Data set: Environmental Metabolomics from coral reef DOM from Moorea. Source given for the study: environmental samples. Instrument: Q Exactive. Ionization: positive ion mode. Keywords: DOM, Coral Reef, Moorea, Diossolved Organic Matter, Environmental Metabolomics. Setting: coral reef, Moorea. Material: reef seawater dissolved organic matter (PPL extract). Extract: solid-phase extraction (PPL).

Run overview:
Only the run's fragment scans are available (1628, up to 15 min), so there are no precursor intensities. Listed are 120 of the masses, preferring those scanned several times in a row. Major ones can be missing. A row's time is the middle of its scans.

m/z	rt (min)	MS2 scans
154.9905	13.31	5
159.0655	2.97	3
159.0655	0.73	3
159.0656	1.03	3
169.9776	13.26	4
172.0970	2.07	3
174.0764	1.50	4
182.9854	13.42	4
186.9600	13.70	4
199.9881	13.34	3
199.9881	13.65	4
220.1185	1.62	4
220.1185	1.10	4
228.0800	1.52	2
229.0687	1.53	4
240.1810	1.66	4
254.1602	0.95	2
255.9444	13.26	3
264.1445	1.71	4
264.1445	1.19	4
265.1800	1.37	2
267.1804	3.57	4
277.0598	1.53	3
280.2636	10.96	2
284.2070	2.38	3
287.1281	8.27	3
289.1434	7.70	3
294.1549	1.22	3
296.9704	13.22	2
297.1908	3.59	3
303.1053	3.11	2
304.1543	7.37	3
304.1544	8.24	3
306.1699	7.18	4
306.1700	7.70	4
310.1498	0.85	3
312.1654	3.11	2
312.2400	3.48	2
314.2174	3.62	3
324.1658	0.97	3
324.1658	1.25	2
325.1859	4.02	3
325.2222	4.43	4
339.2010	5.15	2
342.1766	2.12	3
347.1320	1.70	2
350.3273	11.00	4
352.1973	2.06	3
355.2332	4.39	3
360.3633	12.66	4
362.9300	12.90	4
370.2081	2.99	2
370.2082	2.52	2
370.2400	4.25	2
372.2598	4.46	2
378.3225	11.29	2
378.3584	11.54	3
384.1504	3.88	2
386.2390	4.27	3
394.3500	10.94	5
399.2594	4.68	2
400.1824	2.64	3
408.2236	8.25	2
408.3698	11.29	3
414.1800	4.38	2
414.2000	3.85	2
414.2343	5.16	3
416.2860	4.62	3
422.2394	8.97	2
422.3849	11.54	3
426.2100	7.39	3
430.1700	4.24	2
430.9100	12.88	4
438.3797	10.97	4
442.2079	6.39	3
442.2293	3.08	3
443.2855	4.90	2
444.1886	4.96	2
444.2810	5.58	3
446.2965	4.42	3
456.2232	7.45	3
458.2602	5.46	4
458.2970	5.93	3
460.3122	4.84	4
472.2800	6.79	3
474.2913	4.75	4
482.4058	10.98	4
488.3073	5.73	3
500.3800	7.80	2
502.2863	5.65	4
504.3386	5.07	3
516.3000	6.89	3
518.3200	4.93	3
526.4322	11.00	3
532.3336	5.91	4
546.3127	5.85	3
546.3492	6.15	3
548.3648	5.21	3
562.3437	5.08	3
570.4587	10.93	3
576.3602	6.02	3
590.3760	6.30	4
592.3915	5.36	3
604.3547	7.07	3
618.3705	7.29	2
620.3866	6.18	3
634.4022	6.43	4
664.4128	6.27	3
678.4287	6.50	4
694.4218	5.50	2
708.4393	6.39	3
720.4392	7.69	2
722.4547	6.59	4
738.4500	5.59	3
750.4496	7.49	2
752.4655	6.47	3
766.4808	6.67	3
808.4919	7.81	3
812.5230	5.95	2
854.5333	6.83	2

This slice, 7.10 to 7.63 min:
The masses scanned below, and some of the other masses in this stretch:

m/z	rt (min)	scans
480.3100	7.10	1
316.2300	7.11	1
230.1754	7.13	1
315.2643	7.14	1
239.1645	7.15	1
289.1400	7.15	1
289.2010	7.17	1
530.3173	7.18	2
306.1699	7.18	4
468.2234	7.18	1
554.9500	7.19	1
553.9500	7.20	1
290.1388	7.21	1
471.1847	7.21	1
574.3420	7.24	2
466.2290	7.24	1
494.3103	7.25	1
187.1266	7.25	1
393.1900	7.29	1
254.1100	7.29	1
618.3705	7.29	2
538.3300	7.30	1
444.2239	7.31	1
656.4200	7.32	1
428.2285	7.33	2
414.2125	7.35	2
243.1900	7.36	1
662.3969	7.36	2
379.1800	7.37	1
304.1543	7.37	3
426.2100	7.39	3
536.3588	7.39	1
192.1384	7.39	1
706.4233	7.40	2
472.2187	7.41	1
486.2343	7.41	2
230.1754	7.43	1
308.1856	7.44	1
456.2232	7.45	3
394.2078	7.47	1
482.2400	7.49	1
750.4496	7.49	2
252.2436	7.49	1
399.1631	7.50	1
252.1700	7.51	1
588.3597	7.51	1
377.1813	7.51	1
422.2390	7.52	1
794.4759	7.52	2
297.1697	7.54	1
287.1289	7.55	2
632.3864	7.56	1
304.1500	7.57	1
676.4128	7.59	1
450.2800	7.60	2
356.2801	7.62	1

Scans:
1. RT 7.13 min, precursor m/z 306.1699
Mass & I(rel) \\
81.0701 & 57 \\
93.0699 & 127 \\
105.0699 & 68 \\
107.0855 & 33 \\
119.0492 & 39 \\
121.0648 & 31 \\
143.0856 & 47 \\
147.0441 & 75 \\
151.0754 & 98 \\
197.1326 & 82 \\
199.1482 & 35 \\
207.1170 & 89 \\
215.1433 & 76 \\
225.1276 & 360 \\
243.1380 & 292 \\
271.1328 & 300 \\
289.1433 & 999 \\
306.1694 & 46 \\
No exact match. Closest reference: 11a-Hydroxy-4,4,9-trimethyl-9-vinyl-1,2,3,4,9,10,11,11a-octahydrodibenzo[c,e]oxepine-5,7-dione, C=CC1(C)C=C2C(=O)OC(=O)C3=C(CCCC3(C)C)C2(O)CC1 ([M+NH4]+ 334.2013), shifted by -28.0313 (-C2H4). 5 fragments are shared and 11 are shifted. Likely C17H20O4, observed as [M+NH4]+. The scaffold is a hypothesis.
Fragment ions:
93.0699 = C7H9+
105.0699 = C8H9+
107.0855 = C8H11+ (loss of C9H13NO4)
143.0856 = C11H11+ (loss of C6H13NO4)
197.1326 = C15H17+ (loss of C2H7NO4)
207.1170 = C16H15+
225.1276 = C16H17O+
243.1380 = C16H19O2+ (loss of CH5NO2)
271.1328 = C17H19O3+ (loss of H2O + NH3)
289.1433 = C17H21O4+ (loss of NH3)
306.1694 = precursor

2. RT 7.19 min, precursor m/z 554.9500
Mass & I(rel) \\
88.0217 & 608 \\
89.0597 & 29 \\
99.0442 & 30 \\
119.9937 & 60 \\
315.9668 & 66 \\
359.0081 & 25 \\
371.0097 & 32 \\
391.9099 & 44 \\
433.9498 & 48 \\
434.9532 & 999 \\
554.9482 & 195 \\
Ranked ion formulas (unconfirmed): C15H11N2O17S2+ 0.09.

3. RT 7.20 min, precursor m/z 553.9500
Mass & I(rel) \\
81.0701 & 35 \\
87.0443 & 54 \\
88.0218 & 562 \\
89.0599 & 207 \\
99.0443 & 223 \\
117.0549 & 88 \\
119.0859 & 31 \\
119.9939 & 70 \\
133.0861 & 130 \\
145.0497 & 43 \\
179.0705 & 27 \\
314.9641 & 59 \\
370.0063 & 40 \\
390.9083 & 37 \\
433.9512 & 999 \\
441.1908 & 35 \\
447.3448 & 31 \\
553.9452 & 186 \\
Small ions: 117.0549 C5H9O3+, 99.0443 C5H7O2+, 89.0599 C4H9O2+, 87.0443 C4H7O2+. Commonly read as 89.0599 (polyethylene glycol unit), though other structures fit.

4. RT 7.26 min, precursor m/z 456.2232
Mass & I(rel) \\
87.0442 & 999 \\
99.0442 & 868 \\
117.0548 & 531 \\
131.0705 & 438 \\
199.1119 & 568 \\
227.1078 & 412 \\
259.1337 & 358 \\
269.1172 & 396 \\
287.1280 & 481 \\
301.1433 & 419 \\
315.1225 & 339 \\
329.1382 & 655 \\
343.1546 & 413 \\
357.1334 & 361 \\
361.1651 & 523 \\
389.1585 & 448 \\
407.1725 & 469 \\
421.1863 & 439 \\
Ion C22H34NO9+, likely [M+NH4]+ of C22H30O9; structure open. Confidence 0.99.
Fragment ions:
87.0442 = C4H7O2+
99.0442 = C5H7O2+
117.0548 = C5H9O3+
131.0705 = C6H11O3+
199.1119 = C14H15O+
227.1078 = C15H15O2+
259.1337 = C16H19O3+ (loss of C6H15NO6)
329.1382 = C19H21O5+
343.1546 = C20H23O5+
357.1334 = C20H21O6+
361.1651 = C20H25O6+
421.1863 = C22H29O8+ (loss of H2O + NH3)

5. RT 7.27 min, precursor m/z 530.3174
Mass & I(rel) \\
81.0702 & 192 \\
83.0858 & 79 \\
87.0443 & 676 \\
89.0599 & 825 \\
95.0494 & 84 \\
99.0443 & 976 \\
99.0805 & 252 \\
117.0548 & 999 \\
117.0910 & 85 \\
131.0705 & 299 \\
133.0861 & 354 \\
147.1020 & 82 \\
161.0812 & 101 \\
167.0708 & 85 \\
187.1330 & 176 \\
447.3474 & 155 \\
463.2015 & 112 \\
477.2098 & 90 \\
Ion C23H48NO12+, likely [M+NH4]+ of C23H44O12; structure open. Confidence 0.95.
Fragment ions:
81.0702 = C6H9+
83.0858 = C6H11+
87.0443 = C4H7O2+
89.0599 = C4H9O2+
95.0494 = C6H7O+
99.0443 = C5H7O2+
99.0805 = C6H11O+
117.0548 = C5H9O3+
117.0910 = C6H13O2+
131.0705 = C6H11O3+
147.1020 = C7H15O3+
161.0812 = C7H13O4+
167.0708 = C9H11O3+
187.1330 = C10H19O3+

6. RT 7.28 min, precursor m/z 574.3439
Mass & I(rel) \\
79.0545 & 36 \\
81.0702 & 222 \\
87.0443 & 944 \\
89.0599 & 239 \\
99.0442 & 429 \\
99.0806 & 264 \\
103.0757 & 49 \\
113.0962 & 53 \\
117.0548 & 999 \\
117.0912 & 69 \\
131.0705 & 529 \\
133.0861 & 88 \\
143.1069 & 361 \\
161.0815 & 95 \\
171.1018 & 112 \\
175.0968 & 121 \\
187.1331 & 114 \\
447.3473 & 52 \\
Ion C25H52NO13+, likely [M+NH4]+ of C25H48O13; structure open. Confidence 0.99.
Fragment ions:
81.0702 = C6H9+
87.0443 = C4H7O2+
89.0599 = C4H9O2+
99.0442 = C5H7O2+
99.0806 = C6H11O+
103.0757 = C5H11O2+
113.0962 = C7H13O+
117.0548 = C5H9O3+
117.0912 = C6H13O2+
131.0705 = C6H11O3+
143.1069 = C8H15O2+
161.0815 = C7H13O4+
171.1018 = C9H15O3+
175.0968 = C8H15O4+
187.1331 = C10H19O3+
Possible structures for C25H48O13 [M+NH4]+ (probability):
C=COCCOCCOCCOCCOCCOCCOCCOCCOCCOCCOCCC(=O)O (0.14)
not listed (0.86)

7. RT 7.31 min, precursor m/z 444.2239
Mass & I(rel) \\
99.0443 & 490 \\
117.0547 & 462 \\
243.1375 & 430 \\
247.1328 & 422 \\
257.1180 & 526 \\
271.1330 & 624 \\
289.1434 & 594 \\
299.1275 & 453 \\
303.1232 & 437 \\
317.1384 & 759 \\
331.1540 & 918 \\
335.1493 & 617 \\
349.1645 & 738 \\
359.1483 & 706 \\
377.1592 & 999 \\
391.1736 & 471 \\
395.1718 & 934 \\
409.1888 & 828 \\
Ion C21H34NO9+, likely [M+NH4]+ of C21H30O9; structure open. Confidence 0.92.
Fragment ions:
99.0443 = C5H7O2+
117.0547 = C5H9O3+
243.1375 = C16H19O2+
247.1328 = C15H19O3+ (loss of C6H15NO6)
299.1275 = C18H19O4+
317.1384 = C18H21O5+
331.1540 = C19H23O5+
335.1493 = C18H23O6+
349.1645 = C19H25O6+
377.1592 = C20H25O7+

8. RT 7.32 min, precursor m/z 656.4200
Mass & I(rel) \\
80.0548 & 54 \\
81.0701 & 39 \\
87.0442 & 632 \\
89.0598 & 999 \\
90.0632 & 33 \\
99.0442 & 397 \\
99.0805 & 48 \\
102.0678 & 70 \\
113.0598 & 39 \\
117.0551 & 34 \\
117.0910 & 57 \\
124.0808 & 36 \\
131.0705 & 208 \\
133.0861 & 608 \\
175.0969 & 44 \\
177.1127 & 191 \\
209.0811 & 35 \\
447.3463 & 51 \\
Small ions: 131.0705 C6H11O3+, 117.0910 C6H13O2+, 99.0442 C5H7O2+, 89.0598 C4H9O2+, 87.0442 C4H7O2+. Commonly read as 89.0598 (polyethylene glycol unit), though other structures fit. Ranked ion formulas (unconfirmed): C35H62NO8S+ 0.11.

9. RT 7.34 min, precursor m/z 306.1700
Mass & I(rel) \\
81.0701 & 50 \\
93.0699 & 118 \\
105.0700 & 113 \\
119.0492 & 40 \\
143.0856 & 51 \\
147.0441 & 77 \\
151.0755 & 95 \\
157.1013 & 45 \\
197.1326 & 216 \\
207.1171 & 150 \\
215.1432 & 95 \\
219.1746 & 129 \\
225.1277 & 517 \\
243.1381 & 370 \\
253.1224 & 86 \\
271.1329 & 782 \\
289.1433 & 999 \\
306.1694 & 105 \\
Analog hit: 11a-Hydroxy-4,4,9-trimethyl-9-vinyl-1,2,3,4,9,10,11,11a-octahydrodibenzo[c,e]oxepine-5,7-dione | C=CC1(C)C=C2C(=O)OC(=O)C3=C(CCCC3(C)C)C2(O)CC1 | [M+NH4]+ | delta -28.0313 | -C2H4. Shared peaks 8, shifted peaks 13. Likely C17H20O4, observed as [M+NH4]+. Treat the relationship as a lead only.
Fragment ions:
93.0699 = C7H9+
105.0700 = C8H9+
143.0856 = C11H11+ (loss of C6H13NO4)
157.1013 = C12H13+ (loss of C5H11NO4)
197.1326 = C15H17+ (loss of C2H7NO4)
207.1171 = C16H15+
225.1277 = C16H17O+
243.1381 = C16H19O2+ (loss of CH5NO2)
253.1224 = C17H17O2+ (loss of 2 H2O + NH3)
271.1329 = C17H19O3+ (loss of H2O + NH3)
289.1433 = C17H21O4+ (loss of NH3)
306.1694 = precursor

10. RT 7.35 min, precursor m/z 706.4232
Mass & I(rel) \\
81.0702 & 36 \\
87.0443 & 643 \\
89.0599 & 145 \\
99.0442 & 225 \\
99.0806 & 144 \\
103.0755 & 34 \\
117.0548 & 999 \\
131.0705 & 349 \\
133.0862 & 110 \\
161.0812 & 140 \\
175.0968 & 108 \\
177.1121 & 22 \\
Ion C31H64NO16+, likely [M+NH4]+ of C31H60O16; structure open. Confidence 0.99.
Fragment ions:
87.0443 = C4H7O2+
89.0599 = C4H9O2+
99.0442 = C5H7O2+
99.0806 = C6H11O+
117.0548 = C5H9O3+
131.0705 = C6H11O3+
161.0812 = C7H13O4+
175.0968 = C8H15O4+
Possible structures for C31H60O16 [M+NH4]+ (probability):
CCOC(=O)CCOCCOCCOCCOCCOCCOCCOCCOCCOCCOCCOCCOCCC(=O)OC (0.12)
C=COCCOCCOCCOCCOCCOCCOCCOCCOCCOCCOCCOCCOCCOCCC(=O)O (in silico) (0.05)
not listed (0.83)

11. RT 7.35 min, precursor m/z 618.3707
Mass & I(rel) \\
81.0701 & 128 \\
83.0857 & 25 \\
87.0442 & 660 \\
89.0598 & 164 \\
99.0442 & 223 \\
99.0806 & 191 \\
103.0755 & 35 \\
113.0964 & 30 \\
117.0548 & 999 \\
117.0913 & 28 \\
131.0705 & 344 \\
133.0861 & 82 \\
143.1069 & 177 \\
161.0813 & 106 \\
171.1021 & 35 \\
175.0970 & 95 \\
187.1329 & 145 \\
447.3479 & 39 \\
Ion C27H56NO14+, likely [M+NH4]+ of C27H52O14; structure open. Confidence 0.99.
Fragment ions:
81.0701 = C6H9+
87.0442 = C4H7O2+
89.0598 = C4H9O2+
99.0442 = C5H7O2+
99.0806 = C6H11O+
117.0548 = C5H9O3+
131.0705 = C6H11O3+
143.1069 = C8H15O2+
161.0813 = C7H13O4+
175.0970 = C8H15O4+
187.1329 = C10H19O3+

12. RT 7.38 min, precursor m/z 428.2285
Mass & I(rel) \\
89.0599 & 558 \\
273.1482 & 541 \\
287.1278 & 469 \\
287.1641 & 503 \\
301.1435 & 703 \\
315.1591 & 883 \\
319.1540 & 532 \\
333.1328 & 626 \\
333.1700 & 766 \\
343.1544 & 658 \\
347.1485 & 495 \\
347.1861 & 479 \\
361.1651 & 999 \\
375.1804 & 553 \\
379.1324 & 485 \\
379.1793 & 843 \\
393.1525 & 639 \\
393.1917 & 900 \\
Ion C21H34NO8+, likely [M+NH4]+ of C21H30O8; structure open. Confidence 0.97.
Fragment ions:
89.0599 = C4H9O2+
287.1641 = C18H23O3+
301.1435 = C18H21O4+
315.1591 = C19H23O4+
319.1540 = C18H23O5+
333.1328 = C18H21O6+
333.1700 = C19H25O5+
343.1544 = C20H23O5+
347.1485 = C19H23O6+
347.1861 = C20H27O5+
361.1651 = C20H25O6+
375.1804 = C21H27O6+ (loss of 2 H2O + NH3)
393.1917 = C21H29O7+ (loss of H2O + NH3)

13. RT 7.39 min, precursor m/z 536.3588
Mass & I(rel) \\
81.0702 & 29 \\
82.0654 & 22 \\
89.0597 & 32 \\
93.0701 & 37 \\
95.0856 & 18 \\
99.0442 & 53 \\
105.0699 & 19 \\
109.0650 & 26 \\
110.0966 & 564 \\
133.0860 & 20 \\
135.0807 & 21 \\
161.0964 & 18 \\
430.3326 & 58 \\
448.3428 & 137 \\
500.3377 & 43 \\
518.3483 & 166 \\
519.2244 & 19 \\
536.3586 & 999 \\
Ion formula C30H50NO7+; adduct and structure open. Confidence 0.99.
Fragment ions:
81.0702 = C6H9+
93.0701 = C7H9+
99.0442 = C5H7O2+
109.0650 = C7H9O+
110.0966 = C7H12N+
430.3326 = C27H44NO3+ (loss of C3H6O4)
448.3428 = C27H46NO4+ (loss of C3H4O3)
500.3377 = C30H46NO5+ (loss of 2 H2O)
518.3483 = C30H48NO6+ (loss of H2O)
536.3586 = precursor

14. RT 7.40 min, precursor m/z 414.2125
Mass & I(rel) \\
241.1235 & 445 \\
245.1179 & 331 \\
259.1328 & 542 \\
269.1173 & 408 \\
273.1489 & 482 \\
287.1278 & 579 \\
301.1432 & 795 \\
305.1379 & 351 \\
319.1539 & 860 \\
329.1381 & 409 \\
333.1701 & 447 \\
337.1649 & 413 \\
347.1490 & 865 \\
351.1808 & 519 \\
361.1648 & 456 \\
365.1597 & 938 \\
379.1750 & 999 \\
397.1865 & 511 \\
Ion C20H32NO8+, likely [M+NH4]+ of C20H28O8; structure open. Confidence 0.96.
Fragment ions:
269.1173 = C17H17O3+
273.1489 = C17H21O3+
287.1278 = C17H19O4+
301.1432 = C18H21O4+
305.1379 = C17H21O5+
319.1539 = C18H23O5+
329.1381 = C19H21O5+
333.1701 = C19H25O5+
337.1649 = C18H25O6+ (loss of C2H7NO2)
347.1490 = C19H23O6+
351.1808 = C19H27O6+ (loss of CH5NO2)
361.1648 = C20H25O6+ (loss of 2 H2O + NH3)
365.1597 = C19H25O7+
379.1750 = C20H27O7+ (loss of H2O + NH3)
397.1865 = C20H29O8+ (loss of NH3)

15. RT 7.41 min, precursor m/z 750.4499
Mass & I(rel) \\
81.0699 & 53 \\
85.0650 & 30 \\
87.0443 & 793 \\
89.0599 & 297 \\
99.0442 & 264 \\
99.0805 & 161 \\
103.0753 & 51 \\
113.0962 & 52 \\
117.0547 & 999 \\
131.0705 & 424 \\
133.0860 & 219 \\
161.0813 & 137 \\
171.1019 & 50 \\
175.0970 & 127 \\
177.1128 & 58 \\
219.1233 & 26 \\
Ion C33H68NO17+, likely [M+NH4]+ of C33H64O17; structure open. Confidence 0.99.
Fragment ions:
81.0699 = C6H9+
87.0443 = C4H7O2+
89.0599 = C4H9O2+
99.0442 = C5H7O2+
99.0805 = C6H11O+
103.0753 = C5H11O2+
113.0962 = C7H13O+
117.0547 = C5H9O3+
131.0705 = C6H11O3+
161.0813 = C7H13O4+
171.1019 = C9H15O3+
175.0970 = C8H15O4+
177.1128 = C8H17O4+
Possible structures for C33H64O17 [M+NH4]+ (probability):
COC(=O)COCCOCCOCCOCCOCCOCCOCCOCCOCCOCCOCCOCCOCC(=O)OC(C)(C)C (0.04)
CC(C)(C)OC(=O)COCCOCCOCCOCCOCCOCCOCCOCCOCCOCCOCCOCCOCCC(=O)O (0.04)
CCOC(=O)CCOCCOCCOCCOCCOCCOCCOCCOCCOCCOCCOCCOCCOCCC(=O)OC (0.04)
not listed (0.88)

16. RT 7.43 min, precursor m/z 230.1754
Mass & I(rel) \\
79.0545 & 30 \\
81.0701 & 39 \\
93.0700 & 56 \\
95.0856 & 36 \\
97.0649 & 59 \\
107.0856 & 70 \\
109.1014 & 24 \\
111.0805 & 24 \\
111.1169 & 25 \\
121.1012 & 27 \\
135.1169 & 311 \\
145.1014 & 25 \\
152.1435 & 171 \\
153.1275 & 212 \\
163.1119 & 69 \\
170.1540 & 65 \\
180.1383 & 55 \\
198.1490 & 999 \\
Ion C12H24NO3+, likely [M+H]+ of C12H23NO3; structure open. Confidence 1.00.
Fragment ions:
93.0700 = C7H9+
97.0649 = C6H9O+ (loss of C6H15NO2)
107.0856 = C8H11+
135.1169 = C10H15+
152.1435 = C10H18N+ (loss of C2H6O3)
153.1275 = C10H17O+ (loss of C2H7NO2)
163.1119 = C11H15O+
170.1540 = C10H20NO+ (loss of C2H4O2)
180.1383 = C11H18NO+
198.1490 = C11H20NO2+ (loss of CH4O)

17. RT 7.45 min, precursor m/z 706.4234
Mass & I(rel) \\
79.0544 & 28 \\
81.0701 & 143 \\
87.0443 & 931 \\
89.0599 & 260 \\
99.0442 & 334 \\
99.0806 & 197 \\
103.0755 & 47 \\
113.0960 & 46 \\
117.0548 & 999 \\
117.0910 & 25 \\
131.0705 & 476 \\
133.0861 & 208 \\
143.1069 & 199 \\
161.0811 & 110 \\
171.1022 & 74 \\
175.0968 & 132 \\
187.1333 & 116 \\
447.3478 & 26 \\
Ion C31H64NO16+, likely [M+NH4]+ of C31H60O16; structure open. Confidence 0.99.
Fragment ions:
81.0701 = C6H9+
87.0443 = C4H7O2+
89.0599 = C4H9O2+
99.0442 = C5H7O2+
99.0806 = C6H11O+
103.0755 = C5H11O2+
113.0960 = C7H13O+
117.0548 = C5H9O3+
131.0705 = C6H11O3+
143.1069 = C8H15O2+
161.0811 = C7H13O4+
171.1022 = C9H15O3+
175.0968 = C8H15O4+
187.1333 = C10H19O3+
Possible structures for C31H60O16 [M+NH4]+ (probability):
CCOC(=O)CCOCCOCCOCCOCCOCCOCCOCCOCCOCCOCCOCCOCCC(=O)OC (0.12)
C=COCCOCCOCCOCCOCCOCCOCCOCCOCCOCCOCCOCCOCCOCCC(=O)O (in silico) (0.05)
not listed (0.83)

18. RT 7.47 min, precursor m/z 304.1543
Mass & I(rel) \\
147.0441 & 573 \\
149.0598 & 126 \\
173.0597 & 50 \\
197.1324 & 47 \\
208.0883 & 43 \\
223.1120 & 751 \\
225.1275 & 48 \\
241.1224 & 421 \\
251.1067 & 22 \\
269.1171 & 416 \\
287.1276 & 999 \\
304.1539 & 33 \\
Ion C17H22NO4+, likely [M+NH4]+ of C17H18O4; structure open. Confidence 0.96.
Fragment ions:
147.0441 = C9H7O2+ (loss of C8H15NO2)
149.0598 = C9H9O2+ (loss of C8H13NO2)
173.0597 = C11H9O2+ (loss of C6H13NO2)
197.1324 = C15H17+ (loss of C2H5NO4)
223.1120 = C16H15O+
225.1275 = C16H17O+ (loss of CH5NO3)
241.1224 = C16H17O2+ (loss of CH5NO2)
269.1171 = C17H17O3+ (loss of H2O + NH3)
287.1276 = C17H19O4+ (loss of NH3)
304.1539 = precursor

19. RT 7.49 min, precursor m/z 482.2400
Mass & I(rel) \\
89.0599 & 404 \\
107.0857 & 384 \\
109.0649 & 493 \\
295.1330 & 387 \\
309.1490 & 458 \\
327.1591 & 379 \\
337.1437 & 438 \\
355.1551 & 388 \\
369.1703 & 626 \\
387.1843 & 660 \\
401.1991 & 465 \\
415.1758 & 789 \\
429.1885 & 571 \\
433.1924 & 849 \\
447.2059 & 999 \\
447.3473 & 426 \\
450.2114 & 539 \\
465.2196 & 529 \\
Ion C24H36NO9+, likely [M+NH4]+ of C24H32O9; structure open. A better scan would help confirm this. Confidence 0.71.
Fragment ions:
89.0599 = C4H9O2+
107.0857 = C8H11+
109.0649 = C7H9O+
337.1437 = C21H21O4+
355.1551 = C21H23O5+
369.1703 = C22H25O5+
415.1758 = C23H27O7+

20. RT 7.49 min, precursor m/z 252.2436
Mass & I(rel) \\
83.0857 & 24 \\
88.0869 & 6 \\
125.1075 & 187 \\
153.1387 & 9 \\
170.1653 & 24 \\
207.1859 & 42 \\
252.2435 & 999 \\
[M+H]+ of C15H29N3; best candidate, uncertain: 2,3-dicyclohexyl-1,1-dimethylguanidine, CN(C)C(=NC1CCCCC1)NC1CCCCC1. Confidence 0.51.
Fragment ions:
83.0857 = C6H11+ (loss of C9H19N3)
125.1075 = C7H13N2+ (loss of C8H17N)
153.1387 = C9H17N2+ (loss of C6H13N)
170.1653 = C9H20N3+ (loss of C6H10)
207.1859 = C13H23N2+ (loss of C2H7N)
252.2435 = precursor
Possible structures for C15H29N3 [M+H]+ (probability):
2,3-dicyclohexyl-1,1-dimethylguanidine, CN(C)C(=NC1CCCCC1)NC1CCCCC1 (0.51)
not listed (0.49)

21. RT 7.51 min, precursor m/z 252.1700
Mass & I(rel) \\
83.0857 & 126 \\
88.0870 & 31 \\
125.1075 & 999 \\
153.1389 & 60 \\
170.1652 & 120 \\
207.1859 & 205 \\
Small ions: 170.1652 C9H20N3+, 153.1389 C9H17N2+, 125.1075 C7H13N2+, 83.0857 C6H11+.

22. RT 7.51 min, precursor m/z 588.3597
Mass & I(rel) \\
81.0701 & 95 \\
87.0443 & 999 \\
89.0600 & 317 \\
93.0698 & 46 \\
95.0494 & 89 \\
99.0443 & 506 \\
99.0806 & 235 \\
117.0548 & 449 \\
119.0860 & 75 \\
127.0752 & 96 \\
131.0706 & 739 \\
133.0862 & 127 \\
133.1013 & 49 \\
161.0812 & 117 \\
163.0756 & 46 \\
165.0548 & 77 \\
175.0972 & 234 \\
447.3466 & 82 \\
Tentative composition C26H54NO13+. Confidence 0.56.
Fragment ions:
81.0701 = C6H9+
87.0443 = C4H7O2+
89.0600 = C4H9O2+
93.0698 = C7H9+
95.0494 = C6H7O+
99.0443 = C5H7O2+
99.0806 = C6H11O+
117.0548 = C5H9O3+
119.0860 = C9H11+
127.0752 = C7H11O2+
131.0706 = C6H11O3+
161.0812 = C7H13O4+
163.0756 = C10H11O2+
165.0548 = C9H9O3+
175.0972 = C8H15O4+

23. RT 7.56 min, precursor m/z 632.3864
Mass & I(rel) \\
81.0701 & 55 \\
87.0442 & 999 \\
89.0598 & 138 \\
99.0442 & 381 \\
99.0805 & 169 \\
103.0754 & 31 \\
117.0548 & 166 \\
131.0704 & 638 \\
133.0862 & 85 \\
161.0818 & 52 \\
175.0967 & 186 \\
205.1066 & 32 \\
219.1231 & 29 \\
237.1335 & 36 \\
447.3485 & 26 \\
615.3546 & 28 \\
Ion C28H58NO14+, likely [M+NH4]+ of C28H54O14; structure open. Confidence 0.99.
Fragment ions:
81.0701 = C6H9+
87.0442 = C4H7O2+
89.0598 = C4H9O2+
99.0442 = C5H7O2+
99.0805 = C6H11O+
117.0548 = C5H9O3+
131.0704 = C6H11O3+
161.0818 = C7H13O4+
175.0967 = C8H15O4+

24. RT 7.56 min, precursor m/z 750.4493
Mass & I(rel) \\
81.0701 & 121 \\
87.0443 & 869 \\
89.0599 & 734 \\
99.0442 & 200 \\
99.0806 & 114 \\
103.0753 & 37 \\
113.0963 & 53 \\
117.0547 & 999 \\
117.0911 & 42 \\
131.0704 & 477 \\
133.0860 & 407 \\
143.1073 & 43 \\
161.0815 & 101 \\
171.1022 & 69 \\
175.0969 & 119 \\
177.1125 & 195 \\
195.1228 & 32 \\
Ion C33H68NO17+, likely [M+NH4]+ of C33H64O17; structure open. Confidence 0.99.
Fragment ions:
81.0701 = C6H9+
87.0443 = C4H7O2+
89.0599 = C4H9O2+
99.0442 = C5H7O2+
99.0806 = C6H11O+
113.0963 = C7H13O+
117.0547 = C5H9O3+
117.0911 = C6H13O2+
131.0704 = C6H11O3+
143.1073 = C8H15O2+
161.0815 = C7H13O4+
171.1022 = C9H15O3+
175.0969 = C8H15O4+
177.1125 = C8H17O4+
Possible structures for C33H64O17 [M+NH4]+ (probability):
COC(=O)COCCOCCOCCOCCOCCOCCOCCOCCOCCOCCOCCOCCOCC(=O)OC(C)(C)C (0.04)
CC(C)(C)OC(=O)COCCOCCOCCOCCOCCOCCOCCOCCOCCOCCOCCOCCOCCC(=O)O (0.04)
CCOC(=O)CCOCCOCCOCCOCCOCCOCCOCCOCCOCCOCCOCCOCCOCCC(=O)OC (0.04)
not listed (0.88)

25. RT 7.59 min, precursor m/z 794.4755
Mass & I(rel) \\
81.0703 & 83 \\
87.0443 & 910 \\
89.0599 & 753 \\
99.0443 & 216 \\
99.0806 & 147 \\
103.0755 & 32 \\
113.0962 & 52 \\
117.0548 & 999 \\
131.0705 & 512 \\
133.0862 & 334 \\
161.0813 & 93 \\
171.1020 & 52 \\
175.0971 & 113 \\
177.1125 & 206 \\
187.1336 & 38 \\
Small ions: 171.1020 C9H15O3+, 161.0813 C7H13O4+, 131.0705 C6H11O3+, 117.0548 C5H9O3+, 113.0962 C7H13O+, 99.0806 C6H11O+, 99.0443 C5H7O2+, 89.0599 C4H9O2+, 87.0443 C4H7O2+, 81.0703 C6H9+. Commonly read as 89.0599 (polyethylene glycol unit), though other structures fit.

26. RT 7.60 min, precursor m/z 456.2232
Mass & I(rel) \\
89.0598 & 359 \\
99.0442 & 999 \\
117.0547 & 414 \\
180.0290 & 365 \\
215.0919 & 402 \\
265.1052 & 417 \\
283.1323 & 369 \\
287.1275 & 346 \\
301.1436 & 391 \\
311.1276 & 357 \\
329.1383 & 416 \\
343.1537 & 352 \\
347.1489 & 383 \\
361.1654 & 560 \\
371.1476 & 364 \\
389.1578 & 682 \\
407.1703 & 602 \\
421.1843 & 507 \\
Ion formula C22H34NO9+; adduct and structure open. Confidence 1.00.
Fragment ions:
89.0598 = C4H9O2+
99.0442 = C5H7O2+
117.0547 = C5H9O3+
180.0290 = C8H6NO4+
215.0919 = C10H15O5+
311.1276 = C19H19O4+
329.1383 = C19H21O5+
343.1537 = C20H23O5+
347.1489 = C19H23O6+
361.1654 = C20H25O6+
407.1703 = C21H27O8+

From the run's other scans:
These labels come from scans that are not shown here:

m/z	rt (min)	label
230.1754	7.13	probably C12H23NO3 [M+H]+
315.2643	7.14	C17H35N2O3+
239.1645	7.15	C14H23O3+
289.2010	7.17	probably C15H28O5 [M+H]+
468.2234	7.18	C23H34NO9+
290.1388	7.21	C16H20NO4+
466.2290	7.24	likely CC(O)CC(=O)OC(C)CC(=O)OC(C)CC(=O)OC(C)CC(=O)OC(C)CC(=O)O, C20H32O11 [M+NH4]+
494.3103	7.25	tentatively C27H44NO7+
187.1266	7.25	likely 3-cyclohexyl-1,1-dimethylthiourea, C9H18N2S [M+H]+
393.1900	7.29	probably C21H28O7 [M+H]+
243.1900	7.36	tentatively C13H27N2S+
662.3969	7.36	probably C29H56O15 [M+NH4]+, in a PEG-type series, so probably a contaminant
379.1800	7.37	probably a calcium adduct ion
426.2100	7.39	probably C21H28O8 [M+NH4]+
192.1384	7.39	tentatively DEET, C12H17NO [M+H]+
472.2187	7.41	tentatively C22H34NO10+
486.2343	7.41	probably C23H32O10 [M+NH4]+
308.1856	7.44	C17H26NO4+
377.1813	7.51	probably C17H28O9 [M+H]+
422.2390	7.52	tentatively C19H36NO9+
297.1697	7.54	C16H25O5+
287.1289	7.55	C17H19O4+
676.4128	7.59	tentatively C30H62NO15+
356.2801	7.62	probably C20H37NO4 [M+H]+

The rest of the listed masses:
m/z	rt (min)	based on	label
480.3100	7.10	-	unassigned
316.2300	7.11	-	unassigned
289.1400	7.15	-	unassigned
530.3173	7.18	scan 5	probably C23H44O12 [M+NH4]+
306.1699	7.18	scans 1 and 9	probably C17H20O4 [M+NH4]+
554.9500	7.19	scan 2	unassigned
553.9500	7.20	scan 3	unassigned
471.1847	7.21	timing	probably [M+Na]+ of the molecule that gives 466.2290 (C20H32O11)
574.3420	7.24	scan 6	probably C25H48O13 [M+NH4]+
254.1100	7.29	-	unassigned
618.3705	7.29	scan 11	probably C27H52O14 [M+NH4]+, in a PEG-type series, so probably a contaminant
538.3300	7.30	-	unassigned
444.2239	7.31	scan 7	probably C21H30O9 [M+NH4]+
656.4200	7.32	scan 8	unassigned
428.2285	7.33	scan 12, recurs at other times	probably C21H30O8 [M+NH4]+ (perhaps background, or a peak's tail)
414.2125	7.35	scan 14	probably C20H28O8 [M+NH4]+
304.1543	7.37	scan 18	probably C17H18O4 [M+NH4]+
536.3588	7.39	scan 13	C30H50NO7+
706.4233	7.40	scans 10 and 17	probably C31H60O16 [M+NH4]+, in a PEG-type series, so probably a contaminant
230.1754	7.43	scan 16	probably C12H23NO3 [M+H]+
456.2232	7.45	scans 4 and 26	probably C22H30O9 [M+NH4]+
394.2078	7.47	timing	probably [M+NH4]+ of the molecule that gives 377.1813 (C17H28O9)
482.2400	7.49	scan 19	probably C24H32O9 [M+NH4]+
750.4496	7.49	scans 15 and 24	probably C33H64O17 [M+NH4]+, in a PEG-type series, so probably a contaminant
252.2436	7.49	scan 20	tentatively 2,3-dicyclohexyl-1,1-dimethylguanidine, C15H29N3 [M+H]+, usually a lab contaminant
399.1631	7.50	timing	probably [M+Na]+ of the molecule that gives 377.1813 (C17H28O9)
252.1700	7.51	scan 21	unassigned
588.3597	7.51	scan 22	tentatively C26H54NO13+
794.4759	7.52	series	likely a PEG-type polymer or detergent, one of a series with steps of C2H4O
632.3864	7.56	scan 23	probably C28H54O14 [M+NH4]+
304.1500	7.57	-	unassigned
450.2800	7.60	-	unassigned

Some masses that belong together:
- At 7.24 min, 2 masses probably come from one molecule, likely CC(O)CC(=O)OC(C)CC(=O)OC(C)CC(=O)OC(C)CC(=O)OC(C)CC(=O)O (C20H32O11): 466.2290 [M+NH4]+ and 471.1847 [M+Na]+.
- At 7.51 min, 3 masses probably come from one molecule, C17H28O9: 377.1813 [M+H]+, 399.1631 [M+Na]+ and 394.2078 [M+NH4]+.